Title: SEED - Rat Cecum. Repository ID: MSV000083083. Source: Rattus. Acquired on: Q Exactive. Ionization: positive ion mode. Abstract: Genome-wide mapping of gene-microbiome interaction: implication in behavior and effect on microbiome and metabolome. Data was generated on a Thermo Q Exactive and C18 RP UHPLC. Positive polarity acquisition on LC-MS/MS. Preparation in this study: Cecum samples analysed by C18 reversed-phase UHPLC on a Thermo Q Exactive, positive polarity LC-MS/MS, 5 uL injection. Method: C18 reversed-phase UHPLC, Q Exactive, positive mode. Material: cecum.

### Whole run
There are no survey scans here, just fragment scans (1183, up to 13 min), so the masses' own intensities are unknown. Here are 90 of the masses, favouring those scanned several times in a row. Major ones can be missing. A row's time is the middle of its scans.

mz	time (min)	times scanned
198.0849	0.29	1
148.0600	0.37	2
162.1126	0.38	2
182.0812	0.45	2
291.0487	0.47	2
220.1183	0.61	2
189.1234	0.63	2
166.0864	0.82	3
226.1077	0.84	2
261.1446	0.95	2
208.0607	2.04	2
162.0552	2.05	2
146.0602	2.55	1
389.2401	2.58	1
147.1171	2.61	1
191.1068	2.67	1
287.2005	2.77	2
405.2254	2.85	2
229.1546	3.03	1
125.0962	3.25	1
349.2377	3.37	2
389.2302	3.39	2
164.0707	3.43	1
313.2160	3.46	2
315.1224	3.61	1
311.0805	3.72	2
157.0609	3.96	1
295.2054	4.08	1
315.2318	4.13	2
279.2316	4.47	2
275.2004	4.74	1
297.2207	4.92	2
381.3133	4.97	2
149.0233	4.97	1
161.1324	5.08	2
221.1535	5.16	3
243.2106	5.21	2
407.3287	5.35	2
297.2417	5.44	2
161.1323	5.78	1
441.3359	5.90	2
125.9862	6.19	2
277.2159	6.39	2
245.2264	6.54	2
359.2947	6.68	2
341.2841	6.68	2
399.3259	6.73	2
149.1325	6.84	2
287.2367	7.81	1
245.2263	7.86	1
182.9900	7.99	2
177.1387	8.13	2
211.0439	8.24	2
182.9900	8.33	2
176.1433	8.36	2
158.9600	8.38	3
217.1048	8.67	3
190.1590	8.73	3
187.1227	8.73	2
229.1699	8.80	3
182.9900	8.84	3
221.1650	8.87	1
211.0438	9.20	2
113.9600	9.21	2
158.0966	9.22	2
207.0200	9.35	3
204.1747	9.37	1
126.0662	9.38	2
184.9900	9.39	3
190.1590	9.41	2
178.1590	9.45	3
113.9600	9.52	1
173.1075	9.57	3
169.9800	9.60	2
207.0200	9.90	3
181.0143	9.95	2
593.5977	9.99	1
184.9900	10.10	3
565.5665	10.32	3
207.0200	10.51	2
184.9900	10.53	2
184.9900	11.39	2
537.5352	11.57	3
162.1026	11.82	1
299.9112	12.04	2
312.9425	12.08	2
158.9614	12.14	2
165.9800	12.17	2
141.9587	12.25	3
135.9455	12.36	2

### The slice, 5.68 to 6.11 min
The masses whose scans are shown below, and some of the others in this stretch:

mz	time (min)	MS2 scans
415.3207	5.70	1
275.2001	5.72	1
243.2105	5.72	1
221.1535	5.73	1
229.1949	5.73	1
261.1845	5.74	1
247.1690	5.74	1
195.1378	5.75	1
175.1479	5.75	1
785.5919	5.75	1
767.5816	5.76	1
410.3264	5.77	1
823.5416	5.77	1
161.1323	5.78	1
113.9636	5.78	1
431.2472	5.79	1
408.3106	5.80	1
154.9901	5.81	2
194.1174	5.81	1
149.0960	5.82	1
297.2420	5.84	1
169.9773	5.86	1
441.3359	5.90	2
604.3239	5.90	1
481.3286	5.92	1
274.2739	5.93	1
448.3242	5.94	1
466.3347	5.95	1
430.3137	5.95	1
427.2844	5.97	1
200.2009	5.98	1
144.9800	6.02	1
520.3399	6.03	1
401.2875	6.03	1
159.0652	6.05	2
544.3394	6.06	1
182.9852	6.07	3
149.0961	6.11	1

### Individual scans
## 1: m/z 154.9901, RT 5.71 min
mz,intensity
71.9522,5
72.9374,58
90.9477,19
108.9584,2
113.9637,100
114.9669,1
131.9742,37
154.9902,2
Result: Reads as inorganic or metal-containing ion.

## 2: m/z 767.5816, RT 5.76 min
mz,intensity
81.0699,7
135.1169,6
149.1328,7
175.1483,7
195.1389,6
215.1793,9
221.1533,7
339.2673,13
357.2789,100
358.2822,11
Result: Tentatively CC(CCC(=O)OC1CCC2(C)C(CCC3C2CC(O)C2(C)C(C(C)CCC(=O)O)CCC32)C1)C1CCC2C3CCC4CC(O)CCC4(C)C3CC(O)C12C or a related isomer (C48H78O7, [M+H]+). Likely class: Steroids and steroid derivatives.
Peak assignments: 357.2789: C24H37O2+; 339.2673: C24H35O+; 221.1533: C14H21O2+; 215.1793: C16H23+; 195.1389: C12H19O2+; 175.1483: C13H19+; 149.1328: C11H17+; 135.1169: C10H15+; 81.0699: C6H9+

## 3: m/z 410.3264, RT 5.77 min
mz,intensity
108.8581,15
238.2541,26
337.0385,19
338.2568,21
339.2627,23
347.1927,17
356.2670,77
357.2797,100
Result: Composition C24H44NO4+; not identified further. Much of the strong signal is not assigned to this ion.

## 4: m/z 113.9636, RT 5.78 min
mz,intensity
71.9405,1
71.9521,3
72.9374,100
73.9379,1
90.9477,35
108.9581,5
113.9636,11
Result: Reads as iron adduct ion (FeC2H4NO+).

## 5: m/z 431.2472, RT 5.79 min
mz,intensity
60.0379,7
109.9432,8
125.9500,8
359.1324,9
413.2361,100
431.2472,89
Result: Best ion formula, uncertain: C28H32FN2O+. A better scan would help confirm this.

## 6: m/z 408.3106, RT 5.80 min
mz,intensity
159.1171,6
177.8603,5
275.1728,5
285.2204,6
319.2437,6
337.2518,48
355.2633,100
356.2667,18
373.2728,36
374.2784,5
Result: C24H42NO4+; most likely C24H38O4 as [M+NH4]+. No structure assigned. Likely class: Steroids and steroid derivatives.
Chance of each structure for C24H38O4 [M+NH4]+: 12alpha-hydroxy-3-oxo-5beta-cholan-24-oate, CC(CCC(=O)O)C1CCC2C3CCC4CC(=O)CCC4(C)C3CC(O)C12C, p=0.28; 7alpha-hydroxy-3-oxo-5beta-cholan-24-oate, CC(CCC(=O)O)C1CCC2C3C(O)CC4CC(=O)CCC4(C)C3CCC12C, p=0.21; CC(CCC(=O)O)C1CCC2C3CC(=O)C4CC(O)CCC4(C)C3CCC12C, p=0.03; something else, p=0.48
Peak assignments: 373.2728: C24H37O3+ loss of H2O + NH3; 355.2633: C24H35O2+ loss of 2 H2O + NH3; 337.2518: C24H33O+; 159.1171: C12H15+

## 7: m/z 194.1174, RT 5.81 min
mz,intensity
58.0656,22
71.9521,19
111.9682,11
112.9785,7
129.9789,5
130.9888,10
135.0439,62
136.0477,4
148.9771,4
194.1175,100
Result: C11H16NO2+; most likely C11H16NO2 as [M]+. No structure assigned.
Chance of each structure for C11H16NO2 [M]+: (4-carboxyphenyl)methyl-trimethylazanium, C[N+](C)(C)Cc1ccc(C(=O)O)cc1, p=0.48; (3-carboxyphenyl)methyl-trimethylazanium, C[N+](C)(C)Cc1cccc(C(=O)O)c1, p=0.03; something else, p=0.49
Peak assignments: 194.1175: C11H16NO2+ precursor; 135.0439: C8H7O2+ loss of C3H9N; 58.0656: C3H8N+

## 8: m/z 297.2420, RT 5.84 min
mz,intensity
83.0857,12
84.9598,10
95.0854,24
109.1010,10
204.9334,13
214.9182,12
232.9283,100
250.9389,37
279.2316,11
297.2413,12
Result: Composition C18H33O3+; not identified further. Much of the strong signal is not assigned to this ion.

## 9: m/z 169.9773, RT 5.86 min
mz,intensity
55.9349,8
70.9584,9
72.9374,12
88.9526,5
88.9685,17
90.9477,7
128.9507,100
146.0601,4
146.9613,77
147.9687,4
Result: Reads as inorganic or metal-containing ion.

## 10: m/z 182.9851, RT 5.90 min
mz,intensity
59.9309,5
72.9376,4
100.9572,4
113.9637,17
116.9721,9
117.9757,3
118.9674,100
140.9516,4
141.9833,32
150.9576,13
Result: Reads as inorganic or metal-containing ion.

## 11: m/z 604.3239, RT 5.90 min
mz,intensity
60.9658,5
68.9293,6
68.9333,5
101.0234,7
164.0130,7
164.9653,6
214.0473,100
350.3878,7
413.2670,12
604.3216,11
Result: Candidate ion formulas, none certain: C29H51NO10P+, score 0.42; C34H47NNaO7+, score 0.10. Small ions: 101.0234 C4H5O3+.

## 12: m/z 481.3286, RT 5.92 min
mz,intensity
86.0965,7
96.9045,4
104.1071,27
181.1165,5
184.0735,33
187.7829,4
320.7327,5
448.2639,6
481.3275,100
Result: Small ions: 104.1071 C5H14NO+, 86.0965 C5H12N+. Possible markers: 104.1071 (choline).

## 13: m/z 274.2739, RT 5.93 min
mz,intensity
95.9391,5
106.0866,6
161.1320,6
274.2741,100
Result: Composition C16H36NO2+; not identified further.

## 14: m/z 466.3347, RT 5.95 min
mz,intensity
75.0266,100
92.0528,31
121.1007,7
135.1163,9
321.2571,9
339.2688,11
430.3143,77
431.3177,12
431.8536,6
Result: Tentatively CSCCNC(=O)CCC(C)C1CCC2C3CCC4CC(O)CCC4(C)C3CC(O)C12C or a related isomer (C27H47NO3S, [M+H]+). Likely class: Steroids and steroid derivatives.
Chance of each structure for C27H47NO3S [M+H]+: CSCCNC(=O)CCC(C)C1CCC2C3CCC4CC(O)CCC4(C)C3CC(O)C12C, p=0.39; CSCCNC(=O)CCC(C)C1CCC2C3C(O)CC4CC(O)CCC4(C)C3CCC12C, p=0.19; something else, p=0.42
Peak assignments: 430.3143: C27H44NOS+ loss of 2 H2O; 339.2688: C24H35O+; 321.2571: C24H33+; 135.1163: C10H15+; 121.1007: C9H13+; 92.0528: C3H10NS+; 75.0266: C3H7S+

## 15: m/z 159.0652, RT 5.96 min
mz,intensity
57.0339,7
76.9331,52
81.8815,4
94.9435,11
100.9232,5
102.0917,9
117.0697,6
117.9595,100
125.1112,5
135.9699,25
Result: Reads as inorganic or metal-containing ion.

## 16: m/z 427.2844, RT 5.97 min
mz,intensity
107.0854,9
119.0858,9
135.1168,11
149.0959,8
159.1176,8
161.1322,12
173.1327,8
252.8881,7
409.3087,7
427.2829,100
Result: Best ion formula, uncertain: C27H39O4+.
Chance of each structure for C27H38O4 [M+H]+: scopadiol, C=C1CC(OC(=O)c2ccccc2)C2C(C)(CO)CCCC2(C)C1CCC(C)=CCO, p=0.18; CC(=O)OC1CCC2C3CCC4Cc5oc(C(=O)C(C)C)cc5CC4(C)C3CCC12C, p=0.08; COC(=O)C1=C(C(=O)OC)C2(C)CCC3C(C)(CCC4C5(C)CC5CCC34C)C2=CC1, p=0.04; something else, p=0.70
Peak assignments: 427.2829: C27H39O4+ precursor; 173.1327: C13H17+; 161.1322: C12H17+; 159.1176: C12H15+; 149.0959: C10H13O+; 135.1168: C10H15+; 119.0858: C9H11+; 107.0854: C8H11+

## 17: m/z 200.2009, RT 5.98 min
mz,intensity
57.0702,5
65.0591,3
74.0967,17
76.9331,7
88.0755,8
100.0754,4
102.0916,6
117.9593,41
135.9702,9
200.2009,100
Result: C12H26NO+; most likely C12H25NO as [M+H]+. No structure assigned.

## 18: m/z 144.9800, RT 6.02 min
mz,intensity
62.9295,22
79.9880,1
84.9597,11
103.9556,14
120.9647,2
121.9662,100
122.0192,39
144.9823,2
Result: Reads as inorganic or metal-containing ion.

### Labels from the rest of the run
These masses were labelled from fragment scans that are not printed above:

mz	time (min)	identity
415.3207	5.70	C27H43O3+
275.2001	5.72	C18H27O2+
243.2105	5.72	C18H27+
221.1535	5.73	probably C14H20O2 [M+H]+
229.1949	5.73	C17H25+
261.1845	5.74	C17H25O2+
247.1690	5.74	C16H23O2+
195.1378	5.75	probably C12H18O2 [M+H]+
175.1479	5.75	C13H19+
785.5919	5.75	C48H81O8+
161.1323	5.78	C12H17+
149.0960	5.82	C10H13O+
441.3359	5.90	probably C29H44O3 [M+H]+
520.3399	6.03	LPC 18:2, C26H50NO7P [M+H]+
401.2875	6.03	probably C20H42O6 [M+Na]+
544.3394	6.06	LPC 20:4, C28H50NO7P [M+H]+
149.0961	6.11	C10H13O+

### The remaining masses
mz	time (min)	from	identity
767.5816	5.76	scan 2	tentatively CC(CCC(=O)OC1CCC2(C)C(CCC3C2CC(O)C2(C)C(C(C)CCC(=O)O)CCC32)C1)C1CCC2C3CCC4CC(O)CCC4(C)C3CC(O)C12C or an isomer, C48H78O7 [M+H]+
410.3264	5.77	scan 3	probably C24H44NO4+ (the spectrum may be mixed)
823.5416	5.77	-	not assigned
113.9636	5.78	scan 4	probably an iron adduct ion
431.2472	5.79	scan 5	tentatively C28H32FN2O+
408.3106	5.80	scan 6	probably C24H38O4 [M+NH4]+
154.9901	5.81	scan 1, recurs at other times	probably an inorganic or metal-containing ion (perhaps background, or a peak's tail)
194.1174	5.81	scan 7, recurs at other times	probably C11H16NO2 [M]+ (perhaps background, or a peak's tail)
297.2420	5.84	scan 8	probably C18H33O3+ (the spectrum may be mixed)
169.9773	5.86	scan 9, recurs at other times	probably an inorganic or metal-containing ion (perhaps background, or a peak's tail)
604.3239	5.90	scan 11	not assigned
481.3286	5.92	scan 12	not assigned
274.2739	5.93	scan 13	probably C16H36NO2+
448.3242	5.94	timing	probably [M+H-H2O]+ of the molecule that gives 466.3347 (C27H47NO3S)
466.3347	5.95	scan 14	tentatively CSCCNC(=O)CCC(C)C1CCC2C3CCC4CC(O)CCC4(C)C3CC(O)C12C or an isomer, C27H47NO3S [M+H]+
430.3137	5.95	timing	probably [M+H-2H2O]+ of the molecule that gives 466.3347 (C27H47NO3S)
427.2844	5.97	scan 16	tentatively C27H39O4+
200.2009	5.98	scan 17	probably C12H25NO [M+H]+
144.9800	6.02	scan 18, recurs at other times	probably an inorganic or metal-containing ion (perhaps background, or a peak's tail)
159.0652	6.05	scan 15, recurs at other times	probably an inorganic or metal-containing ion (perhaps background, or a peak's tail)
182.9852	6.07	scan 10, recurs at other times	probably an inorganic or metal-containing ion (perhaps background, or a peak's tail)

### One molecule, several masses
- At 5.95 min, 3 masses probably come from one molecule, tentatively CSCCNC(=O)CCC(C)C1CCC2C3CCC4CC(O)CCC4(C)C3CC(O)C12C or an isomer (C27H47NO3S): 466.3347 [M+H]+, 448.3242 [M+H-H2O]+ and 430.3137 [M+H-2H2O]+.